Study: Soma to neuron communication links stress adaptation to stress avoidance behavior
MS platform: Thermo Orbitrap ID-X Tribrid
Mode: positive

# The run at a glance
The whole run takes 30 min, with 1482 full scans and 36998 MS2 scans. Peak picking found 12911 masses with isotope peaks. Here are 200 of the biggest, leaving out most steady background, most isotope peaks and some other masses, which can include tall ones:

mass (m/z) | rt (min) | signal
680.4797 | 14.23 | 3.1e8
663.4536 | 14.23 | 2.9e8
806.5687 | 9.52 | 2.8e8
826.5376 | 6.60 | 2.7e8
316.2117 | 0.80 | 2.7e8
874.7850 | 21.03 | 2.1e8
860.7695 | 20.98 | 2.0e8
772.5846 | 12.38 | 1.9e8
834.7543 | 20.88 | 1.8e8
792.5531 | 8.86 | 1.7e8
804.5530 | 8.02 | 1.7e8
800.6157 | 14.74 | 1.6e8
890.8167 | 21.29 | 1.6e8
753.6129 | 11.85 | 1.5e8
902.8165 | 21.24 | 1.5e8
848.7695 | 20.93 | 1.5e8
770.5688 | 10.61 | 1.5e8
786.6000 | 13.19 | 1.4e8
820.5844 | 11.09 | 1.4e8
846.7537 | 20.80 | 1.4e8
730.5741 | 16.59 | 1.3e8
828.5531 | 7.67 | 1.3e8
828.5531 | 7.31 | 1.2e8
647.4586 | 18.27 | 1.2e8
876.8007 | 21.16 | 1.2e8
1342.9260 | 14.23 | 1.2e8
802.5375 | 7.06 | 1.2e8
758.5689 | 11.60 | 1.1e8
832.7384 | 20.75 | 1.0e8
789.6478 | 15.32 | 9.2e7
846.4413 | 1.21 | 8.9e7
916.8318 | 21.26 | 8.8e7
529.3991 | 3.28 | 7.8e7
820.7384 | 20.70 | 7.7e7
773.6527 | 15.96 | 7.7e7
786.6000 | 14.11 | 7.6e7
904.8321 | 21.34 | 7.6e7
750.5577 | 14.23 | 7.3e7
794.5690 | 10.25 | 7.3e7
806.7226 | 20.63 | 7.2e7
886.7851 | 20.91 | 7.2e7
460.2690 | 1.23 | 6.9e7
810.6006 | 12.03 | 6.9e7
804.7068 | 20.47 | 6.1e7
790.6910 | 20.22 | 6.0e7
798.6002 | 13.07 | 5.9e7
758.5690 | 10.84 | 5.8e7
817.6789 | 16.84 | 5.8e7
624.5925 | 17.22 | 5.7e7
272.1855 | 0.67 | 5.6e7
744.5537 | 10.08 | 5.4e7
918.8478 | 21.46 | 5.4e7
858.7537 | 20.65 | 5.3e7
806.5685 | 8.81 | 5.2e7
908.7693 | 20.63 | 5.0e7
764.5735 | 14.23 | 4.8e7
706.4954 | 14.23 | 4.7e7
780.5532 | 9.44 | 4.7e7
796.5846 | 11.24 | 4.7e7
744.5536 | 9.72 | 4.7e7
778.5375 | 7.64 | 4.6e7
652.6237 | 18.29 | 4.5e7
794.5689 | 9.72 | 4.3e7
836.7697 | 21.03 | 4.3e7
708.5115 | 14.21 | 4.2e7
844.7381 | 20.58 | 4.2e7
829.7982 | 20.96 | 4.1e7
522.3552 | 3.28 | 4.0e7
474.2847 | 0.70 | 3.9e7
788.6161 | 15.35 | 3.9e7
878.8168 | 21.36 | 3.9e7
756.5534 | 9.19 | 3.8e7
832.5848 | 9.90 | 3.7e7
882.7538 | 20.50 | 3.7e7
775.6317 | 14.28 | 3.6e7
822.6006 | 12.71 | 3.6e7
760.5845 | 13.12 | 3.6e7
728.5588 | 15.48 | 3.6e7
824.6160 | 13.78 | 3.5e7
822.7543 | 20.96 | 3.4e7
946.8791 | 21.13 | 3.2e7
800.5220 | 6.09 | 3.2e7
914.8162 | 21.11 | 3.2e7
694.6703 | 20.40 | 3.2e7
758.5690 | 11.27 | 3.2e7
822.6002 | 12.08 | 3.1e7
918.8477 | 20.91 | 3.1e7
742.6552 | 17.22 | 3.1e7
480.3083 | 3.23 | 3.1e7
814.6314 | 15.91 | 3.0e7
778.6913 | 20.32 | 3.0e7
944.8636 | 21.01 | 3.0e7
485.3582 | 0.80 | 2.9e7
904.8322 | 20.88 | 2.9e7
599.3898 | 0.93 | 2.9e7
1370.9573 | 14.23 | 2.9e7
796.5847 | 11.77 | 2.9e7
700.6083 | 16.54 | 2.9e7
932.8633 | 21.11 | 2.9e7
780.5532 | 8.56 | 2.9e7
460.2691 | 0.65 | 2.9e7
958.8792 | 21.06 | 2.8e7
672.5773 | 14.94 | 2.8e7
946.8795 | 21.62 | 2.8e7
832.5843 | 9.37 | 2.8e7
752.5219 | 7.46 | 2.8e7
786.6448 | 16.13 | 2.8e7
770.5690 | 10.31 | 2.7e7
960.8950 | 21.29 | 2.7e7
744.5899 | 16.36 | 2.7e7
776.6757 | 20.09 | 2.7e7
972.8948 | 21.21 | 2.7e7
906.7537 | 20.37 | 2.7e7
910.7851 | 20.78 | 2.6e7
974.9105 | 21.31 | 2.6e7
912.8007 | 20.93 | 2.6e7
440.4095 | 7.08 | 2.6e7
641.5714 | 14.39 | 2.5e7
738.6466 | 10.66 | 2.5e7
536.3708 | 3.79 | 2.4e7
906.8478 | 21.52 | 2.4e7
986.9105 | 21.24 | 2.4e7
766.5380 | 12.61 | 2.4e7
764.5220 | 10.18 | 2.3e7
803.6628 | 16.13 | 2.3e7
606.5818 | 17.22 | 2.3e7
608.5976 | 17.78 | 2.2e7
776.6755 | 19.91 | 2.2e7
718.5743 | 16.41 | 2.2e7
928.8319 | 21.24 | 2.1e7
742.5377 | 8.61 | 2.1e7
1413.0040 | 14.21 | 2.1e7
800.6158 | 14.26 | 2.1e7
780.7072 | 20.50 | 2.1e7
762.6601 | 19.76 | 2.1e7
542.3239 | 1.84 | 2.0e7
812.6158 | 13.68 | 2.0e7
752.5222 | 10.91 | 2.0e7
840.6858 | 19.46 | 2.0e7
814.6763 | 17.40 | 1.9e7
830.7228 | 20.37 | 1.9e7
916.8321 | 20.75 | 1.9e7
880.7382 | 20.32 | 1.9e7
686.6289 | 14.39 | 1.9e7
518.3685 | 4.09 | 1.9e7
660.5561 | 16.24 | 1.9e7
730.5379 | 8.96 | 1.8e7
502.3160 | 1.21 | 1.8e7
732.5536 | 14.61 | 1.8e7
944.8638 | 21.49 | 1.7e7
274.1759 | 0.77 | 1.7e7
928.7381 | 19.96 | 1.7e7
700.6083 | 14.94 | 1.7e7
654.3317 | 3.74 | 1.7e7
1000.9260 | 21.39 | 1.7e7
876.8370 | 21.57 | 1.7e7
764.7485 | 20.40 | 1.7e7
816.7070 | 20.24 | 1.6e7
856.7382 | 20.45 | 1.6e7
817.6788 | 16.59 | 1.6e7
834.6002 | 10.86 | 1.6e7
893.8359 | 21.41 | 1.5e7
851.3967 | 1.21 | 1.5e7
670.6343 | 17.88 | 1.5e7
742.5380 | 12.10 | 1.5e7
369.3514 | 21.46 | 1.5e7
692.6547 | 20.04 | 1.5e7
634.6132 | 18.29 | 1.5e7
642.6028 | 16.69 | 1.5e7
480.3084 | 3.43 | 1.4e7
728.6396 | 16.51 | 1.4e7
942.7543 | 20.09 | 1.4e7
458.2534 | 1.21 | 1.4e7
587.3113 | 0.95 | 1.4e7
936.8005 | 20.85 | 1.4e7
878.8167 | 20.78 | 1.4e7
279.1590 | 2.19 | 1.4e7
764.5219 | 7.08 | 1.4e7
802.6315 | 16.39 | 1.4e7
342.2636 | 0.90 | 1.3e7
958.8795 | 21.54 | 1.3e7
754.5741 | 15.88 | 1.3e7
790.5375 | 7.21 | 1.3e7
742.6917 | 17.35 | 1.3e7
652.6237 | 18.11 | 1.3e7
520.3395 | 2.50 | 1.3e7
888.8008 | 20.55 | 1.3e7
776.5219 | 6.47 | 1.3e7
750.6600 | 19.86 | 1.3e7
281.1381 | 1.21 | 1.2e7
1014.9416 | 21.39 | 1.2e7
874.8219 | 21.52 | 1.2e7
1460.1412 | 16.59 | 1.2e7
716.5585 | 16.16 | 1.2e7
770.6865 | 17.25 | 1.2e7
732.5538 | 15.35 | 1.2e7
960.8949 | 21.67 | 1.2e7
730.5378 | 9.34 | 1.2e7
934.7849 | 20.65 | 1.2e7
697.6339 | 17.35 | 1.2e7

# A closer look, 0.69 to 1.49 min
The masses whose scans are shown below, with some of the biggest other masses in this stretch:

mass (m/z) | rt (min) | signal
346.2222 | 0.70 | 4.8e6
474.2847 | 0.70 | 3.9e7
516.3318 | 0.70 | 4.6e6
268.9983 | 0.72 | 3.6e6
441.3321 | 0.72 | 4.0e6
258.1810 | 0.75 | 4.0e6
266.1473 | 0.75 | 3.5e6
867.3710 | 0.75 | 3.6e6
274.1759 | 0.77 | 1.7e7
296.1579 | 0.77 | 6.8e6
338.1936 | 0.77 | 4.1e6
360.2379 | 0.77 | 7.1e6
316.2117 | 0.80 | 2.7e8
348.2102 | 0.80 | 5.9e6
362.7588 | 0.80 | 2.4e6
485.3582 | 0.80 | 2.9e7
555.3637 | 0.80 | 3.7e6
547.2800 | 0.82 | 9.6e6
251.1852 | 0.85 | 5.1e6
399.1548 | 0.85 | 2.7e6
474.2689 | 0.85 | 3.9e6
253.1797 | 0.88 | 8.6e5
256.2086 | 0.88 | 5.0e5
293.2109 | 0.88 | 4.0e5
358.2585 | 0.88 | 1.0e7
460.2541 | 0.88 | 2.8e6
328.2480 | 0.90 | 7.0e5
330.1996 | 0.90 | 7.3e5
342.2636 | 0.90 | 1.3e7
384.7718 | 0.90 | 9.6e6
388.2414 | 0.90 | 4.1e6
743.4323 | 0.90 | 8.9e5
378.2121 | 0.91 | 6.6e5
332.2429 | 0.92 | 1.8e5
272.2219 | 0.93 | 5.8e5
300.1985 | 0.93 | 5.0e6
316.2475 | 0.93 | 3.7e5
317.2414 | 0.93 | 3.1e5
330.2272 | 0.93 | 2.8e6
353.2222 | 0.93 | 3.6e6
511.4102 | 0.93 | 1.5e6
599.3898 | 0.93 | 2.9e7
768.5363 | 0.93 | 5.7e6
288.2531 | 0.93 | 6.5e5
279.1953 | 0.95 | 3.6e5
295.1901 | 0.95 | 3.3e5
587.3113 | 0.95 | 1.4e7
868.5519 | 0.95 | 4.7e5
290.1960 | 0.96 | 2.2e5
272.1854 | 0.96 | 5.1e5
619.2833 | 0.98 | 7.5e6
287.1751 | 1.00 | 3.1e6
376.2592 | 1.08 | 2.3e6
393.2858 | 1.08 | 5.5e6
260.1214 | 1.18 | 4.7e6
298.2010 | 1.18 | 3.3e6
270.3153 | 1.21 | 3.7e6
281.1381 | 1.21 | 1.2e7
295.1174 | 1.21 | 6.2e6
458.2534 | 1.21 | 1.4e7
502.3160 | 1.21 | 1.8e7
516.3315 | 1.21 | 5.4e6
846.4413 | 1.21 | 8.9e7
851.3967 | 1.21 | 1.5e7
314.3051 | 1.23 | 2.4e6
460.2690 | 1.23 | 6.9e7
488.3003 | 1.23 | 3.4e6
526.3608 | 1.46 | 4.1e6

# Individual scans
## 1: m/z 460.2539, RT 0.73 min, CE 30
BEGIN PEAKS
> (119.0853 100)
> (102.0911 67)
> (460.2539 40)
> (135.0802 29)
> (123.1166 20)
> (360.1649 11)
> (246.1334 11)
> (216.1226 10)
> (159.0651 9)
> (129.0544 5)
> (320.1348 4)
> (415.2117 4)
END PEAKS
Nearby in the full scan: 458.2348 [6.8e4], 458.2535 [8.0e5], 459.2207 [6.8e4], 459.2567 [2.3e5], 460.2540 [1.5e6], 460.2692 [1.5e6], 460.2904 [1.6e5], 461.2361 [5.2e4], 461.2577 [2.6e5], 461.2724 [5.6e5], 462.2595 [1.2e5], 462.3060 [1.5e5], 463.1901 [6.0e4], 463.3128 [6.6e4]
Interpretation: Formula candidates: C22H38NO9+, score 0.86. Assuming C22H38NO9+: assigned product ions: 360.1649 C16H26NO8+, 246.1334 C11H20NO5+, 216.1226 C10H18NO4+, 159.0651 C7H11O4+, 135.0802 C9H11O+, 129.0544 C6H9O3+, 123.1166 C9H15+, 119.0853 C9H11+. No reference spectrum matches. The spectrum may be mixed.

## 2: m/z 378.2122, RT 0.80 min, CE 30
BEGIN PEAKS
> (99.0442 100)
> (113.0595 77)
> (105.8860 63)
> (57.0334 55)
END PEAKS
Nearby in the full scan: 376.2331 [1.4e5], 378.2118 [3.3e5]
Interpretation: Tentative composition C17H32NO8+. (p = 0.81).
Peak assignments: 113.0595 C6H9O2+; 99.0442 C5H7O2+; 57.0334 C3H5O+

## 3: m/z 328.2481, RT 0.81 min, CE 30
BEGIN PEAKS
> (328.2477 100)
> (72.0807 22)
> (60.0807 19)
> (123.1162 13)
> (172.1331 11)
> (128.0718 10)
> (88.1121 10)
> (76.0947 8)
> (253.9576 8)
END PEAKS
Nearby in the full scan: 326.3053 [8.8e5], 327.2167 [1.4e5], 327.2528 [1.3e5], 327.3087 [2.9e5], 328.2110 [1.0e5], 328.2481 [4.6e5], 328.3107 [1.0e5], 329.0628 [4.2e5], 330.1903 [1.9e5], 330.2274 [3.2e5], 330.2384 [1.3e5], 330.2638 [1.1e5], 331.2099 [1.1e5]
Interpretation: Tentative composition C18H34NO4+. (p = 0.65).
Peak assignments: 328.2477 precursor; 172.1331 C9H18NO2+; 123.1162 C9H15+; 88.1121 C5H14N+; 72.0807 C4H10N+; 60.0807 C3H10N+

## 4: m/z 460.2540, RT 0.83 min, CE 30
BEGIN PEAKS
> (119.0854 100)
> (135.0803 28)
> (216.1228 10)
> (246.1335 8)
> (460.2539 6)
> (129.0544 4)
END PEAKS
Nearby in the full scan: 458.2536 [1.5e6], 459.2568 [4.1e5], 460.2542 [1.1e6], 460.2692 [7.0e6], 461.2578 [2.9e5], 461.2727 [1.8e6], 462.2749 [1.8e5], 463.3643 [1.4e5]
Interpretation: Formula candidates: C22H38NO9+, score 0.93. Assuming C22H38NO9+: fragments: 246.1335 C11H20NO5+, 216.1228 C10H18NO4+, 135.0803 C9H11O+, 129.0544 C6H9O3+, 119.0854 C9H11+. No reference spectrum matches. The spectrum may be mixed.

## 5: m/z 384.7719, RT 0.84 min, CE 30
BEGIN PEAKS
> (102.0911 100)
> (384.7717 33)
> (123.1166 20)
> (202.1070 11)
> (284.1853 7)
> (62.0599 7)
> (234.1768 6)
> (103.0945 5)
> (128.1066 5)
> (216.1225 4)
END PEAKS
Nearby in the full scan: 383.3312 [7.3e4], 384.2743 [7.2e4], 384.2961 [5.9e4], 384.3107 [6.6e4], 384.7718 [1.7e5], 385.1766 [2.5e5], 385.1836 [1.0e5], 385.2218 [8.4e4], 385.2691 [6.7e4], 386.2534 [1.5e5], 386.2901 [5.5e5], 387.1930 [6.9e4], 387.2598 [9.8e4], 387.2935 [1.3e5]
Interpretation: Reads as multiply charged ion. Another ion of the same compound would help confirm this. (p = 0.90) The spectrum may be mixed.

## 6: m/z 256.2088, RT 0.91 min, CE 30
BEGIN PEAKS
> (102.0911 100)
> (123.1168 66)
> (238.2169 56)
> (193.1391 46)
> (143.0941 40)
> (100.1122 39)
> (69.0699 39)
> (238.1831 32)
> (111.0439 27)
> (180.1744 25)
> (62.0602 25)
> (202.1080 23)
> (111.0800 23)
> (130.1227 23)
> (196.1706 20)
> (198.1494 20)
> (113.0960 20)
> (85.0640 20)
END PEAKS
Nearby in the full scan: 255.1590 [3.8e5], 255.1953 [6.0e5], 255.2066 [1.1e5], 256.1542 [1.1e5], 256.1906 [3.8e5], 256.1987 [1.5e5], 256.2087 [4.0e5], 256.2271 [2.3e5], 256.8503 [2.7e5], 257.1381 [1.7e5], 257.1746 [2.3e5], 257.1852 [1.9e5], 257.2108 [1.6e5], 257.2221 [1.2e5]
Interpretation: Fragments with one fitting formula: 123.1168 C9H15+, 100.1122 C6H14N+, 69.0699 C5H9+. No formula scored well. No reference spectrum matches. The spectrum may be mixed.

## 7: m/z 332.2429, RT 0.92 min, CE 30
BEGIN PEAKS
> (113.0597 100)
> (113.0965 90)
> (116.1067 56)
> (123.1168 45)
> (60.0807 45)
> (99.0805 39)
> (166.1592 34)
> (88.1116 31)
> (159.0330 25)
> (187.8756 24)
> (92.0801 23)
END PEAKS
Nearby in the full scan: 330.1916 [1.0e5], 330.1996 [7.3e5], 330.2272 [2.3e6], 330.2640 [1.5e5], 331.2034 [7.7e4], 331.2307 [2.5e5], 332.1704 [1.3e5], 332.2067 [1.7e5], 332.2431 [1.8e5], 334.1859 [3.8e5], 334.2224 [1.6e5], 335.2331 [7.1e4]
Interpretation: Tentative composition C17H34NO5+. Another ion of the same compound would help confirm this. (p = 0.71) The spectrum may be mixed.
Peak assignments: 166.1592 C11H20N+; 123.1168 C9H15+; 116.1067 C6H14NO+; 113.0965 C7H13O+; 113.0597 C6H9O2+; 99.0805 C6H11O+; 88.1116 C5H14N+; 60.0807 C3H10N+

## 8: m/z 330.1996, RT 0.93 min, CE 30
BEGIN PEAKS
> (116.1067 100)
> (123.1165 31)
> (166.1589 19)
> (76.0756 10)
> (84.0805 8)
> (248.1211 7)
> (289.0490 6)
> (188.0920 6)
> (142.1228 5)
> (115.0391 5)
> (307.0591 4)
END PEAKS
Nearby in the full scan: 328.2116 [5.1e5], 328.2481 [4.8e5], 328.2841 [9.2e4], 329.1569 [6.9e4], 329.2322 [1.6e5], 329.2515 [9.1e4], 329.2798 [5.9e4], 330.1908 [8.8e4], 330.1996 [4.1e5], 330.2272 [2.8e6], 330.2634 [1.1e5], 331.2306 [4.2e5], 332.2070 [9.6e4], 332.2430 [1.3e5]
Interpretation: Fragments with one fitting formula: 166.1589 C11H20N+, 123.1165 C9H15+, 116.1067 C6H14NO+, 84.0805 C5H10N+, 76.0756 C3H10NO+. No formula scored well. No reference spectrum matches. The spectrum may be mixed.

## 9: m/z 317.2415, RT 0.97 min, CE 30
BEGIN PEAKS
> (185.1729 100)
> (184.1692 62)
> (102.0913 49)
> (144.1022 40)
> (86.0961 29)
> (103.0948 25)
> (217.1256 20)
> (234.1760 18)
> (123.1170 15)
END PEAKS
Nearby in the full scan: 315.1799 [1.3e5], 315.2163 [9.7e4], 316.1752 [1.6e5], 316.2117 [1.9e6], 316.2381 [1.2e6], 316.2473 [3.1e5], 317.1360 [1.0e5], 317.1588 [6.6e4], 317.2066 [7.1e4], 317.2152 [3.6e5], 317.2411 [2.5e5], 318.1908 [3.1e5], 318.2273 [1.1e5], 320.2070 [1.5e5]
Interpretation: Fragments with one fitting formula: 102.0913 C5H12NO+, 86.0961 C5H12N+. Often a marker: 86.0961 (leucine or isoleucine immonium); isomers are possible. No formula scored well. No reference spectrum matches. The spectrum may be mixed.

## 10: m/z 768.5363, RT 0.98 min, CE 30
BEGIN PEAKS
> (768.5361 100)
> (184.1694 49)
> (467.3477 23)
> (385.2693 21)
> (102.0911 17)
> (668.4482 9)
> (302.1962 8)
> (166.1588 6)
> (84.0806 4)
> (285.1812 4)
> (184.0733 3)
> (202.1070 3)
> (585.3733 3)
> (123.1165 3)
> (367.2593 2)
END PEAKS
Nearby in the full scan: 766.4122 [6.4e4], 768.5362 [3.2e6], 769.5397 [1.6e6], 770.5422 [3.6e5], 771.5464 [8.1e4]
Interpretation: Fragments with one fitting formula: 166.1588 C11H20N+, 123.1165 C9H15+, 102.0911 C5H12NO+, 84.0806 C5H10N+. No formula scored well. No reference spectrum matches.

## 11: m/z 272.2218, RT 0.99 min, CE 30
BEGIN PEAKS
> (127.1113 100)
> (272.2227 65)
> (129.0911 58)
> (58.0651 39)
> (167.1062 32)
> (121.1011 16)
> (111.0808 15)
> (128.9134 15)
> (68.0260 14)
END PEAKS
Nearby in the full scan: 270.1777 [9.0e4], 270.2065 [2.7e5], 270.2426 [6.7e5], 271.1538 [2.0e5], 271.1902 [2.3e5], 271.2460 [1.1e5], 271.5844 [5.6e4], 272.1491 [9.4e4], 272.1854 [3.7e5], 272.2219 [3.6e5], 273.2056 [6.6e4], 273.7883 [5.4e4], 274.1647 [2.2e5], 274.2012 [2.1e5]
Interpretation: Tentative composition C15H30NO3+. (p = 0.79) The spectrum may be mixed.
Ranked candidates for C15H29NO3 [M+H]+: CC(CC(=O)NC(C)(C)C(C)(C)C(=O)O)C(C)(C)C (0.16); something else (0.84)
Peak assignments: 272.2227 precursor; 129.0911 C7H13O2+; 127.1113 C8H15O+; 121.1011 C9H13+; 111.0808 C7H11O+; 58.0651 C3H8N+

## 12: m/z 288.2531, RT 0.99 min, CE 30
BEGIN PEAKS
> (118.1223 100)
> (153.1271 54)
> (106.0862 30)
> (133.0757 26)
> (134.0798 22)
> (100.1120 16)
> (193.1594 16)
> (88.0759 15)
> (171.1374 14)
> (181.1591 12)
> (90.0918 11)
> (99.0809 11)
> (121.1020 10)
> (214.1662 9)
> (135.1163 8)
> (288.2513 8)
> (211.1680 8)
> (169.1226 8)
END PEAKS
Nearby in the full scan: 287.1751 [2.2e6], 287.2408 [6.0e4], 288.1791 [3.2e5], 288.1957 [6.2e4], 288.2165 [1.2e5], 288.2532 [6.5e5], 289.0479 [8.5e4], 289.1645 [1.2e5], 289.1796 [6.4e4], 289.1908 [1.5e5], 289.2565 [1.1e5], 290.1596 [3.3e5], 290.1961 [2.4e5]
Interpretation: Tentative composition C16H34NO3+. (p = 0.71).
Peak assignments: 288.2513 precursor; 211.1680 C13H23O2+; 171.1374 C10H19O2+; 153.1271 C10H17O+; 135.1163 C10H15+; 118.1223 C6H16NO+; 106.0862 C4H12NO2+; 100.1120 C6H14N+; 99.0809 C6H11O+; 90.0918 C4H12NO+; 88.0759 C4H10NO+

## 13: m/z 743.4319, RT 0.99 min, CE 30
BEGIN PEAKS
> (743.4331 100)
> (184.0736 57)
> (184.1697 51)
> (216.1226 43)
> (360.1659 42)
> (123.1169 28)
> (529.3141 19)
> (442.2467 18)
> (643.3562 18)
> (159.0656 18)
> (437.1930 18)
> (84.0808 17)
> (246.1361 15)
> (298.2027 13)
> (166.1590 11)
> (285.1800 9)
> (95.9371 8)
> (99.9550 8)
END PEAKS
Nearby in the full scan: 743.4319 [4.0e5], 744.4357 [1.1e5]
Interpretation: Fragments with one fitting formula: 166.1590 C11H20N+, 123.1169 C9H15+, 84.0808 C5H10N+. Often a marker: 84.0808 (lysine or pipecolate immonium); isomers are possible. No formula scored well. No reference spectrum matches.

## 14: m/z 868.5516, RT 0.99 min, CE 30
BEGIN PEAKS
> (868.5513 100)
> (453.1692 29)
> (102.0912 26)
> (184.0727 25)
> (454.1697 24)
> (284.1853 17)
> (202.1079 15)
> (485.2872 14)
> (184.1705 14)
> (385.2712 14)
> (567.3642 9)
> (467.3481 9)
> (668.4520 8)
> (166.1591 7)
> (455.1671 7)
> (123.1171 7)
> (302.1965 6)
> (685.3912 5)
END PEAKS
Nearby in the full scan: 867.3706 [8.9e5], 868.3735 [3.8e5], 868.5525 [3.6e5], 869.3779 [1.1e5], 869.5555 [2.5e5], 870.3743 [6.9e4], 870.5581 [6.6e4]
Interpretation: Fragments with one fitting formula: 166.1591 C11H20N+, 102.0912 C5H12NO+. No formula scored well. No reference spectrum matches. The spectrum may be mixed.

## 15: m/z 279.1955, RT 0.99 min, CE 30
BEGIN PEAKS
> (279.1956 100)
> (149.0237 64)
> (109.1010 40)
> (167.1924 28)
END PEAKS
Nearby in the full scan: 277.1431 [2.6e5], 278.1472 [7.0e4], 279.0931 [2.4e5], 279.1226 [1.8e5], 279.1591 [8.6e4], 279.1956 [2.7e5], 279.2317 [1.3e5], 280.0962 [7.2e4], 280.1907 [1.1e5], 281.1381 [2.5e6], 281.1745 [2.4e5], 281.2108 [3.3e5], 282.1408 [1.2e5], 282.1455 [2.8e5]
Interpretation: The ion is C17H27O3+. The spectrum may be mixed.

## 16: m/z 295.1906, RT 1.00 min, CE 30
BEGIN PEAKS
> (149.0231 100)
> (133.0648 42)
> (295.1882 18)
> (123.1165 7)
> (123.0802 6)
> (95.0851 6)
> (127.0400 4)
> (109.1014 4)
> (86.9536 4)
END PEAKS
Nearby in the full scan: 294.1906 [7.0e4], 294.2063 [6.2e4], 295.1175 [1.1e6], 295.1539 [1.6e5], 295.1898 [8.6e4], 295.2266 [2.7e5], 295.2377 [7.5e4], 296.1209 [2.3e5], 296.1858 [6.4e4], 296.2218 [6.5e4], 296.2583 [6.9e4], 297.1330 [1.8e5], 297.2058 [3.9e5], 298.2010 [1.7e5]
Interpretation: Tentative composition C17H27O4+. This scan alone may not settle the call. (p = 0.73) The spectrum may be mixed.
Peak assignments: 295.1882 precursor; 149.0231 C8H5O3+; 133.0648 C9H9O+; 123.1165 C9H15+; 123.0802 C8H11O+; 109.1014 C8H13+; 95.0851 C7H11+

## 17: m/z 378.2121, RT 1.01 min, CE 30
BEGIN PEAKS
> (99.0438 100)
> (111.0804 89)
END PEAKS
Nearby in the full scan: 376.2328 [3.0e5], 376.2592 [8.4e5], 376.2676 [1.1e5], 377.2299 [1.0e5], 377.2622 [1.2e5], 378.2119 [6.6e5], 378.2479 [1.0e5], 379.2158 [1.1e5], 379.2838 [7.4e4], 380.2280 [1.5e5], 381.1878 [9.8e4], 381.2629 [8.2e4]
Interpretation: C17H32NO8+; most likely C17H28O8 as [M+NH4]+. No structure assigned. This scan alone may not settle the call. (p = 0.86).
Ranked candidates for C17H28O8 [M+NH4]+: C(OCC(COCC1CO1)(COCC1CO1)COCC1CO1)C1CO1 (0.34); CCC(=O)OCC(COC(=O)CC)(COC(=O)CC)COC(=O)CC (0.05); something else (0.61)
Peak assignments: 111.0804 C7H11O+; 99.0438 C5H7O2+

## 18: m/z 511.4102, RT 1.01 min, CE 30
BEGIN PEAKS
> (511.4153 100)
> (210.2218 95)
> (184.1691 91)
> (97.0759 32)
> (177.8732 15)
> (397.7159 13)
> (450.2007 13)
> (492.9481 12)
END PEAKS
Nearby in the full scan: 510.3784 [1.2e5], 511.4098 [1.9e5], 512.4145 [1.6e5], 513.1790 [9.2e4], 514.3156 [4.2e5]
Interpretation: Fragments with one fitting formula: 97.0759 C5H9N2+. No formula scored well. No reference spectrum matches.

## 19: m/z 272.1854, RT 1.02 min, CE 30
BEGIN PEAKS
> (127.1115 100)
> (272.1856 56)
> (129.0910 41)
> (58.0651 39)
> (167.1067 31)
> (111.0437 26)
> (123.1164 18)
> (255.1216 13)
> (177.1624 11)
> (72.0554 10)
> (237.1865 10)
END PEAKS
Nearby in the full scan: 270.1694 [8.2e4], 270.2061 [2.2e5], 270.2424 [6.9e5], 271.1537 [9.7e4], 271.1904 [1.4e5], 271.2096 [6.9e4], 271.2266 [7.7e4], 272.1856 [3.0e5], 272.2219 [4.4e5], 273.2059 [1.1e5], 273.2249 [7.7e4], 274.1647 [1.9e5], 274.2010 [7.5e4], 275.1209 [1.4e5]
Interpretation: Tentative composition C14H26NO4+. (p = 0.89) The spectrum may be mixed.
Peak assignments: 272.1856 precursor; 167.1067 C10H15O2+; 129.0910 C7H13O2+; 127.1115 C8H15O+; 123.1164 C9H15+; 111.0437 C6H7O2+

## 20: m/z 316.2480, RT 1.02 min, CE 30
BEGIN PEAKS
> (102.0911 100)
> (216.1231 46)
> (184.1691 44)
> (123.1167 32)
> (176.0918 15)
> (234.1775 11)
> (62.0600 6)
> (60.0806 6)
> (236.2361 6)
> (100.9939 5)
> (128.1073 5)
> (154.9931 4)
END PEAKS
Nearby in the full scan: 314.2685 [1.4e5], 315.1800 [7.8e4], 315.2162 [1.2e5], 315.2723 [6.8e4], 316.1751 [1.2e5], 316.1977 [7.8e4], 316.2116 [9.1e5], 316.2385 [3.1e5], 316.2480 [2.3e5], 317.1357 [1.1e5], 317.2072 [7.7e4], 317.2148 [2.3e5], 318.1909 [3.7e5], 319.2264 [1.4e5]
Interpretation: Tentative composition C17H34NO4+. (p = 0.55) The spectrum may be mixed.
Peak assignments: 236.2361 C16H30N+; 216.1231 C10H18NO4+; 184.1691 C11H22NO+; 176.0918 C7H14NO4+; 128.1073 C7H14NO+; 123.1167 C9H15+; 102.0911 C5H12NO+; 62.0600 C2H8NO+; 60.0806 C3H10N+

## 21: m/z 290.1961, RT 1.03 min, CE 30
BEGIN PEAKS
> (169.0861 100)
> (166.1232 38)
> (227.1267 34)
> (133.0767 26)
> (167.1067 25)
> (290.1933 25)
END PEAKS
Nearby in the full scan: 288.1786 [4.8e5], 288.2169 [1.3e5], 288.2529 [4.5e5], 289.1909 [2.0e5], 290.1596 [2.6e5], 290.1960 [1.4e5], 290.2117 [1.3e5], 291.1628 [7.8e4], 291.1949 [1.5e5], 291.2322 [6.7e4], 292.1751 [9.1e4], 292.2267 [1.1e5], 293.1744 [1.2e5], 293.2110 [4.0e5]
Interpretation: Tentative composition C14H28NO5+. This scan alone may not settle the call. Much of the strong signal is not assigned to this ion. The spectrum may be mixed.

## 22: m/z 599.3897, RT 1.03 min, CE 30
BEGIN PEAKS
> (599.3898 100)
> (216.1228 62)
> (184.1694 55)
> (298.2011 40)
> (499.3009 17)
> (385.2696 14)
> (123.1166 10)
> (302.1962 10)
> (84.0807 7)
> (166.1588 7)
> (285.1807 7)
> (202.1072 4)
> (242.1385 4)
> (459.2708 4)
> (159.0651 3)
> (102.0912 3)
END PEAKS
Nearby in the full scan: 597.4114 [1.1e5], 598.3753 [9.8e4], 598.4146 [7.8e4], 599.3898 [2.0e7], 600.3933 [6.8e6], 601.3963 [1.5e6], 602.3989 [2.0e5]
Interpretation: Tentative composition C31H55N2O9+. (p = 0.67).
Peak assignments: 599.3898 precursor; 499.3009 C25H43N2O8+; 385.2696 C20H37N2O5+; 302.1962 C15H28NO5+; 298.2011 C16H28NO4+; 285.1807 C14H25N2O4+; 242.1385 C12H20NO4+; 216.1228 C10H18NO4+; 202.1072 C9H16NO4+; 184.1694 C11H22NO+; 166.1588 C11H20N+; 159.0651 C7H11O4+; 123.1166 C9H15+; 102.0912 C5H12NO+; 84.0807 C5H10N+

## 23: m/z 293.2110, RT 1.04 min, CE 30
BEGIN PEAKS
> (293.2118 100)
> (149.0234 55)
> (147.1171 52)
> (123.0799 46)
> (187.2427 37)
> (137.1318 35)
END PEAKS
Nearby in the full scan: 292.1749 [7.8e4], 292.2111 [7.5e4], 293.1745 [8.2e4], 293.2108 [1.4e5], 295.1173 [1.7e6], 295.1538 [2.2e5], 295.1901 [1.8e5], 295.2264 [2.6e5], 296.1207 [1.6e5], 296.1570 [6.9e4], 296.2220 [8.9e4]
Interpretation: The ion is C18H29O3+. (p = 0.91).
Peak assignments: 293.2118 precursor; 147.1171 C11H15+; 137.1318 C10H17+; 123.0799 C8H11O+

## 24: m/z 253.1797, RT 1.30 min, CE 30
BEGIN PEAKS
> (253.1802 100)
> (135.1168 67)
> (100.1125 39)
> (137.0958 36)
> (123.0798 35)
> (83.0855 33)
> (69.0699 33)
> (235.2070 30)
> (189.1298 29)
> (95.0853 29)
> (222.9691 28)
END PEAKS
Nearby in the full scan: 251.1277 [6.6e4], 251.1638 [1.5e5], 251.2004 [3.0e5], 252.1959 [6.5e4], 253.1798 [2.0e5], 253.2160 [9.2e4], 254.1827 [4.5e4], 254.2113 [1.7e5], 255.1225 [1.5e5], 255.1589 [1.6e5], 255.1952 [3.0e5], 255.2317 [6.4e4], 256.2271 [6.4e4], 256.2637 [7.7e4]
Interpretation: Tentative composition C15H25O3+. (p = 0.90).
Ranked candidates for C15H24O3 [M+H]+: CC(=O)C(CC1C(C(C)=O)CCC1(C)O)=C(C)C (0.07); COC(=O)C1(C)CC2C(=O)C(C)C1CC2C(C)C (0.04); something else (0.89)
Peak assignments: 253.1802 precursor; 137.0958 C9H13O+; 135.1168 C10H15+; 123.0798 C8H11O+; 95.0853 C7H11+; 83.0855 C6H11+; 69.0699 C5H9+

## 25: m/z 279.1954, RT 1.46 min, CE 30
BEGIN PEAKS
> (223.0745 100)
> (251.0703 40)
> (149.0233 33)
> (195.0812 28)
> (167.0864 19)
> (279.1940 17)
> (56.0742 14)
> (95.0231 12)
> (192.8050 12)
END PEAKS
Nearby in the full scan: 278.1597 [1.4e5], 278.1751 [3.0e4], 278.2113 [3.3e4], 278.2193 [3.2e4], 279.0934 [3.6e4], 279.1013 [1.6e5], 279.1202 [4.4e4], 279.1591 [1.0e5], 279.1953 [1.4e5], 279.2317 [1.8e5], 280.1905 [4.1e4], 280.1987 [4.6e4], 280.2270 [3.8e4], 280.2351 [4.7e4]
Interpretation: The ion is C17H27O3+. This scan alone may not settle the call. Much of the strong signal is not assigned to this ion. The spectrum may be mixed.

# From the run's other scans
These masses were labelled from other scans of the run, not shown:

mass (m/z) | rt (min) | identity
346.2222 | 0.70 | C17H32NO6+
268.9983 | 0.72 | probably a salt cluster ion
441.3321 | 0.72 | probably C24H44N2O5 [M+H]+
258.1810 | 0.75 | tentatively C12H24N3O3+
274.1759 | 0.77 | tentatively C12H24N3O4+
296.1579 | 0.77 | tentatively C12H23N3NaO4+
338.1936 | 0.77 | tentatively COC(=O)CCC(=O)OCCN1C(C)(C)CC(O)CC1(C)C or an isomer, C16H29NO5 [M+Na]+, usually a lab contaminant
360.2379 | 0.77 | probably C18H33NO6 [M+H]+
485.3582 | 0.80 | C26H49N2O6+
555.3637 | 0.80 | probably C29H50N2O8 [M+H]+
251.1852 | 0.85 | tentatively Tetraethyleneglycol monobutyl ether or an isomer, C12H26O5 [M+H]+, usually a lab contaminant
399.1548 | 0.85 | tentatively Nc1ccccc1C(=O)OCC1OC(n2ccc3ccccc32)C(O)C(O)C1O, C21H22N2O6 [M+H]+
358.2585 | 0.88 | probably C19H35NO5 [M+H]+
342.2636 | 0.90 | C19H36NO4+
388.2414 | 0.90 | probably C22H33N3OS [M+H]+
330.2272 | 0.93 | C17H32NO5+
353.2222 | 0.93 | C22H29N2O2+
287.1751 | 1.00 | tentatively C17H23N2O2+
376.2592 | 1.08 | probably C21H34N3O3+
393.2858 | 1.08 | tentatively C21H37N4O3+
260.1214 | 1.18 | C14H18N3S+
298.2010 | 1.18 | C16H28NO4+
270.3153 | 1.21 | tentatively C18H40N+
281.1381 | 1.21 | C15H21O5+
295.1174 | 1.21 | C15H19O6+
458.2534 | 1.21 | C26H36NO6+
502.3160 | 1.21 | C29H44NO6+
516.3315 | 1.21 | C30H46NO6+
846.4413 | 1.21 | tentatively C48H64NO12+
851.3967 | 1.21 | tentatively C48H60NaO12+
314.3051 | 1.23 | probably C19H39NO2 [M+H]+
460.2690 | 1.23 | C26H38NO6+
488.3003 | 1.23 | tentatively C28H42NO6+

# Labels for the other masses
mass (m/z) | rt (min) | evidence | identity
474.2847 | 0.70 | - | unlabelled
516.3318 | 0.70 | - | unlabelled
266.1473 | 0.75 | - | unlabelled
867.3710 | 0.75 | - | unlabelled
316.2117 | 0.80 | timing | probably [M+H]+ of the molecule that gives 338.1936 (tentatively COC(=O)CCC(=O)OCCN1C(C)(C)CC(O)CC1(C)C or an isomer), usually a lab contaminant
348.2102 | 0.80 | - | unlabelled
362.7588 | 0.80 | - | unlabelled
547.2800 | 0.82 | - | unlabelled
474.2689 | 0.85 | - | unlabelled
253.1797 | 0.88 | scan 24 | tentatively C15H25O3+
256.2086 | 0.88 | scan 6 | unlabelled
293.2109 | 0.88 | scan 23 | C18H29O3+
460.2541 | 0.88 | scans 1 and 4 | unlabelled
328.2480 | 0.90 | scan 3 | tentatively C18H34NO4+
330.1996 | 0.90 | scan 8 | unlabelled
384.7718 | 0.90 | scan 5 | probably a multiply charged ion
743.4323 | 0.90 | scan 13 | unlabelled
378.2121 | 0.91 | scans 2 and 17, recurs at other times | probably C17H28O8 [M+NH4]+ (perhaps background, or a peak's tail)
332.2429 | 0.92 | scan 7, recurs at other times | tentatively C17H34NO5+ (the spectrum may be mixed) (perhaps background, or a peak's tail)
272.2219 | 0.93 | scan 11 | tentatively C15H30NO3+ (the spectrum may be mixed)
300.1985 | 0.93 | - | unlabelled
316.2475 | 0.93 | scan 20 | tentatively C17H34NO4+ (the spectrum may be mixed)
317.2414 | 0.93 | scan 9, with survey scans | probably an isotope peak of 316.2381
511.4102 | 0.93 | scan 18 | unlabelled
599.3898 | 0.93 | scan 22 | tentatively C31H55N2O9+
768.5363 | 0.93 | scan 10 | unlabelled
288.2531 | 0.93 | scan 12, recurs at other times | tentatively C16H34NO3+ (perhaps background, or a peak's tail)
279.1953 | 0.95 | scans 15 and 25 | probably C17H27O3+ (the spectrum may be mixed)
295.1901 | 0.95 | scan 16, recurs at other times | tentatively C17H27O4+ (the spectrum may be mixed) (perhaps background, or a peak's tail)
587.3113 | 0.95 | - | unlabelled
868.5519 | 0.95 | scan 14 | unlabelled
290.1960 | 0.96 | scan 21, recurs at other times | tentatively C14H28NO5+ (the spectrum may be mixed) (perhaps background, or a peak's tail)
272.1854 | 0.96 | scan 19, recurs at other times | tentatively C14H26NO4+ (the spectrum may be mixed) (perhaps background, or a peak's tail)
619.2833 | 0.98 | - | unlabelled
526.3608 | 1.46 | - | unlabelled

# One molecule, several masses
- At 0.77 min, 2 masses probably come from one molecule, tentatively COC(=O)CCC(=O)OCCN1C(C)(C)CC(O)CC1(C)C or an isomer (C16H29NO5), usually a lab contaminant: 338.1936 [M+Na]+ and 316.2117 [M+H]+.